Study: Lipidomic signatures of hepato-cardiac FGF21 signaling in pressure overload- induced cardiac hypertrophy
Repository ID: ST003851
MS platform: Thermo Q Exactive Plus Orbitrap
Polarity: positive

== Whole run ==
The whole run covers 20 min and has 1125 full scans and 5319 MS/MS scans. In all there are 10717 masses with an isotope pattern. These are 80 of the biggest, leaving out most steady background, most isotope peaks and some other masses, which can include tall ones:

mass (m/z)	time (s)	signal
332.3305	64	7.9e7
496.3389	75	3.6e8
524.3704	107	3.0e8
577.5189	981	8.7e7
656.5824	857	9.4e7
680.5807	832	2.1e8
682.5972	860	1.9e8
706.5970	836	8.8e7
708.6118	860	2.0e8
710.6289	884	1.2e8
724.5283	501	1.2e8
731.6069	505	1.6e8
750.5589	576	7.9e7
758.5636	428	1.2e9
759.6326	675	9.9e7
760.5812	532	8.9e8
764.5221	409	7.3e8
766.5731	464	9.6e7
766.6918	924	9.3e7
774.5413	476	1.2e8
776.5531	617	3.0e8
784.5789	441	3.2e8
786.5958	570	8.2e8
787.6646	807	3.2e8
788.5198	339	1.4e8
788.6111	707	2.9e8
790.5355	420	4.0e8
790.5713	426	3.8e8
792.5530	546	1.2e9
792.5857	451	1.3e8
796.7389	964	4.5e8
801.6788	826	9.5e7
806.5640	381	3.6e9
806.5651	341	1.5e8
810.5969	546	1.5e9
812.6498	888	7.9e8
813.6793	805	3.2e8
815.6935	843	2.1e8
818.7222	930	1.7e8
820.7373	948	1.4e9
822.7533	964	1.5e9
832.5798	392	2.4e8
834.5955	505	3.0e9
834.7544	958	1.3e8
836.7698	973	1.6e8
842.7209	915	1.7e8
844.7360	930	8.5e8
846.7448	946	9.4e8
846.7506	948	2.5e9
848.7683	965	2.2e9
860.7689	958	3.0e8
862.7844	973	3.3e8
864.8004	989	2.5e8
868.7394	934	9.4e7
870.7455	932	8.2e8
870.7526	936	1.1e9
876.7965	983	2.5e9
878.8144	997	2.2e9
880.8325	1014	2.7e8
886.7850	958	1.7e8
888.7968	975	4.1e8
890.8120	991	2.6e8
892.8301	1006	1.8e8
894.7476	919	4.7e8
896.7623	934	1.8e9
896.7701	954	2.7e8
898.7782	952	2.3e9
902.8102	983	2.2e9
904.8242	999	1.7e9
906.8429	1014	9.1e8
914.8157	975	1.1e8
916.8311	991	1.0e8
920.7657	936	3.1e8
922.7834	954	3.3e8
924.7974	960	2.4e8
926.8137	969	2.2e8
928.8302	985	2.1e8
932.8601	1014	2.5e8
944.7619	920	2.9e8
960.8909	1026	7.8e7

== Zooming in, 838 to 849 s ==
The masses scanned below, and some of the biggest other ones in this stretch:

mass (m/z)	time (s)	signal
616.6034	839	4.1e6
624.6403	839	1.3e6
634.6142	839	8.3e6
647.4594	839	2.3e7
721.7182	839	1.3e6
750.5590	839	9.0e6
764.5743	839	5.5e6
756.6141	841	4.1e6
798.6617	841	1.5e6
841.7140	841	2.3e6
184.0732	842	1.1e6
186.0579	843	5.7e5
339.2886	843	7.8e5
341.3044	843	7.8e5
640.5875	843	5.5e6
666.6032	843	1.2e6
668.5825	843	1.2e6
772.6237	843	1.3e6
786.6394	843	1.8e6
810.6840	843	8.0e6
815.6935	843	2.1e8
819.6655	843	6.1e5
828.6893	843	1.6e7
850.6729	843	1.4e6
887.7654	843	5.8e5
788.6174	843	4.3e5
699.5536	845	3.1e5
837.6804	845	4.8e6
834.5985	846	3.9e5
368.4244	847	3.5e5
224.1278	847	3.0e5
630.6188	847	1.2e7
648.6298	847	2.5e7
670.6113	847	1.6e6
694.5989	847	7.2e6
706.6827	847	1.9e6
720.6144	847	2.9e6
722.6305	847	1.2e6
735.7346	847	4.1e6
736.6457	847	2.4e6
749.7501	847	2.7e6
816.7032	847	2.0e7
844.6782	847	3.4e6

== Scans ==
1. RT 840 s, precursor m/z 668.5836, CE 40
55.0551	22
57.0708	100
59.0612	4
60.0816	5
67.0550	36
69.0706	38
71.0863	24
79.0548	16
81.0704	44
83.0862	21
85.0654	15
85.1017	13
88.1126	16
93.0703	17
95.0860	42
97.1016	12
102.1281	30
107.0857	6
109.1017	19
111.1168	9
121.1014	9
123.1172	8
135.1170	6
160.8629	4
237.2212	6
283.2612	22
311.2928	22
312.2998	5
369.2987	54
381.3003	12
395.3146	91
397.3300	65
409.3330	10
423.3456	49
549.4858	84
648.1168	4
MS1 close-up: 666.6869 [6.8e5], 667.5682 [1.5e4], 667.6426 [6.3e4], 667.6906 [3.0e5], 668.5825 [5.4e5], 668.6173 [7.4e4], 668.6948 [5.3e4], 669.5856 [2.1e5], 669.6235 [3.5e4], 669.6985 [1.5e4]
The ion is C40H78NO6+. Class: Glycerolipids.
Peaks:
- 423.3456 C26H47O4+
- 409.3330 C25H45O4+
- 395.3146 C24H43O4+
- 381.3003 C23H41O4+
- 237.2212 C16H29O+
- 135.1170 C10H15+
- 123.1172 C9H15+
- 121.1014 C9H13+
- 111.1168 C8H15+
- 109.1017 C8H13+
- 107.0857 C8H11+
- 97.1016 C7H13+
- 95.0860 C7H11+
- 93.0703 C7H9+
- 85.1017 C6H13+
- 85.0654 C5H9O+
- 83.0862 C6H11+
- 81.0704 C6H9+
- 79.0548 C6H7+
- 71.0863 C5H11+
- 69.0706 C5H9+
- 67.0550 C5H7+
- 57.0708 C4H9+
- 55.0551 C4H7+

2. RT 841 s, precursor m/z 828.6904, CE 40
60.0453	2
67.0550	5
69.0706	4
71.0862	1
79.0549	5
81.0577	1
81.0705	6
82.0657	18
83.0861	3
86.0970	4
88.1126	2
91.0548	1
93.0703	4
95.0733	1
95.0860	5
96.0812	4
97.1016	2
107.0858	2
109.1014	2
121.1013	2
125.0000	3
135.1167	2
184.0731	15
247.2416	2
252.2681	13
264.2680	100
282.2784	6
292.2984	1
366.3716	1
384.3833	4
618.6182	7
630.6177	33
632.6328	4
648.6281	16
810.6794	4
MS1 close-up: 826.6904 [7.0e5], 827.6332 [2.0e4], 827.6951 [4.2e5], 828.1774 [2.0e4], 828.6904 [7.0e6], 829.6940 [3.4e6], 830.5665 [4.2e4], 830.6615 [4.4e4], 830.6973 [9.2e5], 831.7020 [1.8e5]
Ion C48H94NO9+, likely [M+H]+ of C48H93NO9; structure open.
Peaks:
- 648.6281 C42H82NO3+ loss of C6H12O6
- 630.6177 C42H80NO2+ loss of C6H14O7
- 618.6182 C41H80NO2+
- 384.3833 C24H50NO2+
- 282.2784 C18H36NO+
- 264.2680 C18H34N+
- 252.2681 C17H34N+
- 96.0812 C6H10N+
- 95.0860 C7H11+
- 86.0970 C5H12N+
- 82.0657 C5H8N+
- 81.0705 C6H9+
- 79.0549 C6H7+
- 67.0550 C5H7+

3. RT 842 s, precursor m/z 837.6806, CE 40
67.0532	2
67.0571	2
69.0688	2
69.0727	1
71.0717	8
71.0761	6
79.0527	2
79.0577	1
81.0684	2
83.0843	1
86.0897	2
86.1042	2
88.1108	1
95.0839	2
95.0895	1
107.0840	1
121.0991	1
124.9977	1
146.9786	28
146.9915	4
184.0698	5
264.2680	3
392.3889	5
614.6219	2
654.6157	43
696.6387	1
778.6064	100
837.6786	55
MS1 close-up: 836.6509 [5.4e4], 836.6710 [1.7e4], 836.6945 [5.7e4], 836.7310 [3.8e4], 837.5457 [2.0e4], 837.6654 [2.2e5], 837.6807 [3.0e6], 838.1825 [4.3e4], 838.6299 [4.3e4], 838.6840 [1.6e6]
Ion C47H95N2NaO6P+, likely [M+Na]+ of C47H95N2O6P; structure open. Class: Sphingolipids.
Peaks:
- 837.6786 C47H95N2NaO6P+ precursor
- 778.6064 C44H86NNaO6P+ loss of C3H9N

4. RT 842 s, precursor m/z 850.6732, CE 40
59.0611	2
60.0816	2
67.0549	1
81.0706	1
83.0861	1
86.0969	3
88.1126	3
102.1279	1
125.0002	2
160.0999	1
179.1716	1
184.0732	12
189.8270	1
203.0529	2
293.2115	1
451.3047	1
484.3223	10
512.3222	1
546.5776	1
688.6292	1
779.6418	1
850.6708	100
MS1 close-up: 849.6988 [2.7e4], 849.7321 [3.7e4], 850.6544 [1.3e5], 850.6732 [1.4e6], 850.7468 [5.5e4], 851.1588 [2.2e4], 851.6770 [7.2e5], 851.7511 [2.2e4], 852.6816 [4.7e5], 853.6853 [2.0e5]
Appears at about the same time as scan 2, and together they fit one molecule, C48H93NO9, as [M+H]+ there and [M+Na]+ here. Without that clue: Low-mass fragments fit 102.1279 C6H16N+, 88.1126 C5H14N+, 86.0969 C5H12N+, 83.0861 C6H11+, 81.0706 C6H9+, 67.0549 C5H7+, 60.0816 C3H10N+, 59.0611 C2H7N2+. No formula scored well. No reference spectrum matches.

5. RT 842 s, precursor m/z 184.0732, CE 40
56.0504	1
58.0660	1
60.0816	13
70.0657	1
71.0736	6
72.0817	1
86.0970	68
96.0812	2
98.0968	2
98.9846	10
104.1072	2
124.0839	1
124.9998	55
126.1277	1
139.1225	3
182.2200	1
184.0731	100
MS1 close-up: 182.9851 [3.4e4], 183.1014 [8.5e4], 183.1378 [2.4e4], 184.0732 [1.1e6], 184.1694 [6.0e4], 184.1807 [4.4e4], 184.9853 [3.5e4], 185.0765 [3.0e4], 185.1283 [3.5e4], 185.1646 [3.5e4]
The ion is C5H15NO4P+. May be an in-source fragment.
Peaks:
- 184.0731 C5H15NO4P+ precursor
- 124.9998 C2H6O4P+ loss of C3H9N
- 98.9846 H4O4P+ loss of C5H11N
- 86.0970 C5H12N+ loss of H3PO4
- 60.0816 C3H10N+ loss of C2H5O4P

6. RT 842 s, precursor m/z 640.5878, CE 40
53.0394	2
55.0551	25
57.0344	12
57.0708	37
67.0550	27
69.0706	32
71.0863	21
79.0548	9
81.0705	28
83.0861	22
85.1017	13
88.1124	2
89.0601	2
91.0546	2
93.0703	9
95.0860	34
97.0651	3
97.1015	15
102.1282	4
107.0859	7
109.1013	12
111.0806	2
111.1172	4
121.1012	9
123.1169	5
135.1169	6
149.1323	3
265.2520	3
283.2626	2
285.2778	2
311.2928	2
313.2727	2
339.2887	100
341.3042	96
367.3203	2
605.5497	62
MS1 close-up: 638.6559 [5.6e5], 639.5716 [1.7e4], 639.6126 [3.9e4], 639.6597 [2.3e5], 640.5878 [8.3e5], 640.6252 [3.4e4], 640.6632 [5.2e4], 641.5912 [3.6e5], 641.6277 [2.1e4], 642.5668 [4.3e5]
Level 3: DG 18:0_18:1 | C39H74O5 | [M+NH4]+. Double-bond positions are not determined.
Peaks:
- 605.5497 C39H73O4+ loss of H2O + NH3
- 341.3042 C21H41O3+
- 339.2887 C21H39O3+
- 135.1169 C10H15+
- 123.1169 C9H15+
- 121.1012 C9H13+
- 109.1013 C8H13+
- 107.0859 C8H11+
- 97.1015 C7H13+
- 95.0860 C7H11+
- 93.0703 C7H9+
- 85.1017 C6H13+
- 83.0861 C6H11+
- 81.0705 C6H9+
- 79.0548 C6H7+
- 71.0863 C5H11+
- 69.0706 C5H9+
- 67.0550 C5H7+
- 57.0708 C4H9+
- 57.0344 C3H5O+
- 55.0551 C4H7+

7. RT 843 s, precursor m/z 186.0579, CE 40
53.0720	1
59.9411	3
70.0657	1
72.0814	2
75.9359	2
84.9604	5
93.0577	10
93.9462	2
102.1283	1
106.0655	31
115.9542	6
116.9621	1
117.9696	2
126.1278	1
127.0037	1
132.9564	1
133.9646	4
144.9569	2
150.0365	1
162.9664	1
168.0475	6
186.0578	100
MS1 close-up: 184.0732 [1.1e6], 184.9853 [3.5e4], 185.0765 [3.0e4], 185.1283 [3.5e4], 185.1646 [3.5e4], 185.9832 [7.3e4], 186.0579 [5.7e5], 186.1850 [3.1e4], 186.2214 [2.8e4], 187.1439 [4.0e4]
Best ion formula, uncertain: C8H12NO2S+. This spectrum alone may not be enough to confirm it.
Peaks:
- 186.0578 C8H12NO2S+ precursor
- 168.0475 C8H10NOS+ loss of H2O
- 106.0655 C7H8N+ loss of CH4O2S
- 93.0577 C6H7N+•
- 72.0814 C4H10N+ loss of C4H2O2S

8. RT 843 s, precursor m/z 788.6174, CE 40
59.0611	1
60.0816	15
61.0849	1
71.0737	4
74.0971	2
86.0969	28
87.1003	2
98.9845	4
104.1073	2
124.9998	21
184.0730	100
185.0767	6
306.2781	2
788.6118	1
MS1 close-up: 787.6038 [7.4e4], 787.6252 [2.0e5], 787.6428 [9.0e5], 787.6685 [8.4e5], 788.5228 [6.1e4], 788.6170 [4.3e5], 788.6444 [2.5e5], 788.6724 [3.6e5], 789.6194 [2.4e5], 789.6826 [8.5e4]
Lipid PC 36:1 (C44H86NO8P, [M+H]+); chains and positions are not fixed.
Peaks:
- 788.6118 C44H87NO8P+ precursor
- 184.0730 C5H15NO4P+
- 124.9998 C2H6O4P+
- 86.0969 C5H12N+
- 60.0816 C3H10N+

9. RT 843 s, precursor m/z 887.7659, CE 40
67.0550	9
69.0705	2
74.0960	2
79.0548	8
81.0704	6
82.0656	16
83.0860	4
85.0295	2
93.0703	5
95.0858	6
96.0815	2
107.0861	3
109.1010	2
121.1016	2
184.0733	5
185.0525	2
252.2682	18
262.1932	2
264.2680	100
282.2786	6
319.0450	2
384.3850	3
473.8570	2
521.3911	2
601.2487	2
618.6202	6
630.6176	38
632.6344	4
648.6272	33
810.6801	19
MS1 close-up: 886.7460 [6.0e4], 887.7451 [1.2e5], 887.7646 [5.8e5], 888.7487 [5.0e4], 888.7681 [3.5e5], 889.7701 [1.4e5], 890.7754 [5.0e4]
Low-mass fragments fit 95.0858 C7H11+, 93.0703 C7H9+, 82.0656 C5H8N+, 81.0704 C6H9+, 79.0548 C6H7+, 67.0550 C5H7+. No formula scored well. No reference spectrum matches.

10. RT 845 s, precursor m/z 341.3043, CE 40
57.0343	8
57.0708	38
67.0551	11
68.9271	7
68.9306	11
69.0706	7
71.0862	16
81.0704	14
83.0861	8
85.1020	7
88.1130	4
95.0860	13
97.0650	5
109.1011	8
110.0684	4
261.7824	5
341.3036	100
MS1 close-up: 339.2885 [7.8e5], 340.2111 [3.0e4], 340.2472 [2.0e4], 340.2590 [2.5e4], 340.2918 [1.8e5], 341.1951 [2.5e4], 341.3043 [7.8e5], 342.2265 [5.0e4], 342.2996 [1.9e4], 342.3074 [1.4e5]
The ion is C21H41O3+. May be an in-source fragment.
Peaks:
- 341.3036 C21H41O3+ precursor
- 109.1011 C8H13+
- 97.0650 C6H9O+
- 95.0860 C7H11+
- 85.1020 C6H13+
- 83.0861 C6H11+
- 81.0704 C6H9+
- 71.0862 C5H11+
- 69.0706 C5H9+
- 67.0551 C5H7+
- 57.0708 C4H9+
- 57.0343 C3H5O+

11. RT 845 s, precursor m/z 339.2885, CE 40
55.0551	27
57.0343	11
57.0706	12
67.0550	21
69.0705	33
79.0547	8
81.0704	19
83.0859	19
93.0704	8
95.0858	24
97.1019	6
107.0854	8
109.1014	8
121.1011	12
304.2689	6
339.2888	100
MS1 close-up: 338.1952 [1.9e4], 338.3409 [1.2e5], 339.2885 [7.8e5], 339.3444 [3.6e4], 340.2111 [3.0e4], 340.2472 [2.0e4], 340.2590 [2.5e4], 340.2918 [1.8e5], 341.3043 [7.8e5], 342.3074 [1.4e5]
The ion is C21H39O3+. Class: Glycerolipids. May be an in-source fragment.
Peaks:
- 339.2888 C21H39O3+ precursor
- 121.1011 C9H13+
- 109.1014 C8H13+
- 107.0854 C8H11+
- 97.1019 C7H13+
- 95.0858 C7H11+
- 93.0704 C7H9+
- 83.0859 C6H11+
- 81.0704 C6H9+
- 79.0547 C6H7+
- 69.0705 C5H9+
- 67.0550 C5H7+
- 57.0706 C4H9+
- 57.0343 C3H5O+
- 55.0551 C4H7+

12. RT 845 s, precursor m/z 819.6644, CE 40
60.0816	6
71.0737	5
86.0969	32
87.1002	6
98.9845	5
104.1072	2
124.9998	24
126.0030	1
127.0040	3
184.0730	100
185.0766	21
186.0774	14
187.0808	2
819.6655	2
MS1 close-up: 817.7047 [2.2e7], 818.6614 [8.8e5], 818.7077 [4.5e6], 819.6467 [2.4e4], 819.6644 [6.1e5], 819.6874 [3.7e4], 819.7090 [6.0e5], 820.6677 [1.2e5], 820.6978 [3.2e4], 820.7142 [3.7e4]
Lipid PC 38:0 (C46H92NO8P, [M+H]+); chains and positions are not fixed. What was isolated is the M+1 isotope of that ion. The spectrum may be mixed.

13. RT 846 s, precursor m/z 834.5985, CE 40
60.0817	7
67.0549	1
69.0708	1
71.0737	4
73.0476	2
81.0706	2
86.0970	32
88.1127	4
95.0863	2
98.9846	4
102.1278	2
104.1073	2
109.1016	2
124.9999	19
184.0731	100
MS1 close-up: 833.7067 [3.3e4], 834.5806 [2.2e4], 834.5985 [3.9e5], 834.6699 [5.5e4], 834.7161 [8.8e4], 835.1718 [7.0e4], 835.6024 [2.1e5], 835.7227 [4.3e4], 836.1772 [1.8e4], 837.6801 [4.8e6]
Fragments are those of a phosphatidylcholine. Mass fits PC 40:6, C48H84NO8P, as [M+H]+.
Peaks:
- 184.0731 C5H15NO4P+
- 124.9999 C2H6O4P+
- 86.0970 C5H12N+
- 60.0817 C3H10N+

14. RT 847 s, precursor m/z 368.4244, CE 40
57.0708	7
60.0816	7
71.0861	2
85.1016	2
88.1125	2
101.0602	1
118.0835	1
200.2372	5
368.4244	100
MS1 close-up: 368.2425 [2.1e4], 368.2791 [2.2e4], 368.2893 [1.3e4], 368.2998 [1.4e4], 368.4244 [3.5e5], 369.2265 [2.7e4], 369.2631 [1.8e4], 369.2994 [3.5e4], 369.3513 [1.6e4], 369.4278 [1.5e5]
The ion is C25H54N+.
Peaks:
- 368.4244 C25H54N+ precursor
- 200.2372 C13H30N+ loss of C12H24
- 88.1125 C5H14N+
- 85.1016 C6H13+
- 71.0861 C5H11+
- 60.0816 C3H10N+
- 57.0708 C4H9+

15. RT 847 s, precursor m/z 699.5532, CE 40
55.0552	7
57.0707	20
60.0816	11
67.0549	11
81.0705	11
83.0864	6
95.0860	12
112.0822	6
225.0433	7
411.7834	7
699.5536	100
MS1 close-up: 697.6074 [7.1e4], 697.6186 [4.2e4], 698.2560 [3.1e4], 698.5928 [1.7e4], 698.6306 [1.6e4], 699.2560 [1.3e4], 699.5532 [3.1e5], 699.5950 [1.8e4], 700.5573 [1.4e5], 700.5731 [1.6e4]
Best ion formula, uncertain: C42H76NaO6+.
Peaks:
- 699.5536 C42H76NaO6+ precursor
- 95.0860 C7H11+
- 83.0864 C6H11+
- 81.0705 C6H9+
- 67.0549 C5H7+
- 57.0707 C4H9+
- 55.0552 C4H7+

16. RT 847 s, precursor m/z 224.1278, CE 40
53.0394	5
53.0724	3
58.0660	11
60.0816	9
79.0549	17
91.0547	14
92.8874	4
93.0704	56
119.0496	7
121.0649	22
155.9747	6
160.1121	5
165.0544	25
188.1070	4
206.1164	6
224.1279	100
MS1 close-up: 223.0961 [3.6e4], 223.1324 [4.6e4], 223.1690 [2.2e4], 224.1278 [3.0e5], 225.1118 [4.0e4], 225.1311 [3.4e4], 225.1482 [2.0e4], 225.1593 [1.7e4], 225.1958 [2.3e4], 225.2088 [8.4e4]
The ion is C12H18NO3+.
Peaks:
- 224.1279 C12H18NO3+ precursor
- 188.1070 C12H14NO+ loss of 2 H2O
- 165.0544 C9H9O3+ loss of C3H9N
- 160.1121 C11H14N+ loss of CH2O2 + H2O
- 121.0649 C8H9O+ loss of C4H9NO2
- 119.0496 C8H7O+ loss of C4H11NO2
- 93.0704 C7H9+ loss of C5H9NO3
- 91.0547 C7H7+ loss of C5H11NO3
- 79.0549 C6H7+ loss of C6H11NO3
- 60.0816 C3H10N+ loss of C9H8O3
- 58.0660 C3H8N+ loss of C9H10O3
- 53.0394 C4H5+ loss of C8H13NO3

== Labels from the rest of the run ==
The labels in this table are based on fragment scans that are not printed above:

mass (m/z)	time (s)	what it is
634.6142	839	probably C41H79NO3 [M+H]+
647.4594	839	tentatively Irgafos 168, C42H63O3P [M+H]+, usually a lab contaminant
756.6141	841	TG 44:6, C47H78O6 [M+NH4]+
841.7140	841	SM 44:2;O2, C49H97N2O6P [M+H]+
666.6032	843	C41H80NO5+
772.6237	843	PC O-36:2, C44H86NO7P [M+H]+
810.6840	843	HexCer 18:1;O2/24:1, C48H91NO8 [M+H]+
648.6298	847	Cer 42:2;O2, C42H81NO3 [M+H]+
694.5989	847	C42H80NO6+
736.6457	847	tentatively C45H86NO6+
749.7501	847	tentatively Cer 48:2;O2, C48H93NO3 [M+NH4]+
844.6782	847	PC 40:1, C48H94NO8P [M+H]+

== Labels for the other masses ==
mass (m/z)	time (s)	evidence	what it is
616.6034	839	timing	probably [M+H-H2O]+ of the molecule that gives 634.6142 (C41H79NO3)
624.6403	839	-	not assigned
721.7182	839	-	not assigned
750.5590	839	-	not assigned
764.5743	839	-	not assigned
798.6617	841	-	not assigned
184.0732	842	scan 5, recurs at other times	C5H15NO4P+ (perhaps background, or a peak's tail)
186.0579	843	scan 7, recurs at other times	tentatively C8H12NO2S+ (perhaps background, or a peak's tail)
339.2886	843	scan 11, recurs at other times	C21H39O3+ (perhaps background, or a peak's tail)
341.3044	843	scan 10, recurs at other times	C21H41O3+ (perhaps background, or a peak's tail)
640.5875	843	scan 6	DG 18:0_18:1, C39H74O5 [M+NH4]+
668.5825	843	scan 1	C40H78NO6+
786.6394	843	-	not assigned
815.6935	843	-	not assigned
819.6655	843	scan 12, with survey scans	probably an isotope peak of 818.6628
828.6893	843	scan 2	probably C48H93NO9 [M+H]+
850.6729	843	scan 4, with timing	probably [M+Na]+ of the molecule that gives 828.6893 (C48H93NO9)
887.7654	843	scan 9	not assigned
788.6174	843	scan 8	PC 36:1, C44H86NO8P [M+H]+
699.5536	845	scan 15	tentatively C42H76NaO6+
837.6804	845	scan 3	probably C47H95N2O6P [M+Na]+
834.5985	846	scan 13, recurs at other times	PC 40:6, C48H84NO8P [M+H]+ (perhaps background, or a peak's tail)
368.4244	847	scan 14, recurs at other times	C25H54N+ (perhaps background, or a peak's tail)
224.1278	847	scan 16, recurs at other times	C12H18NO3+ (perhaps background, or a peak's tail)
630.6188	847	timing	probably [M+H-H2O]+ of the molecule that gives 648.6298 (Cer 42:2;O2)
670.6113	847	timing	probably [M+Na]+ of the molecule that gives 648.6298 (Cer 42:2;O2)
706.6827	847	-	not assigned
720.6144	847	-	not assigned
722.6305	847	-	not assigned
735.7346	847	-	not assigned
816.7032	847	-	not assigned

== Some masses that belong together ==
- At 839 s, 2 masses probably come from one molecule, C41H79NO3: 634.6142 [M+H]+ and 616.6034 [M+H-H2O]+.
- At 843 s, 2 masses probably come from one molecule, C48H93NO9: 828.6893 [M+H]+ and 850.6729 [M+Na]+.
- At 847 s, 3 masses probably come from one molecule, Cer 42:2;O2 (C42H81NO3): 648.6298 [M+H]+, 670.6113 [M+Na]+ and 630.6188 [M+H-H2O]+.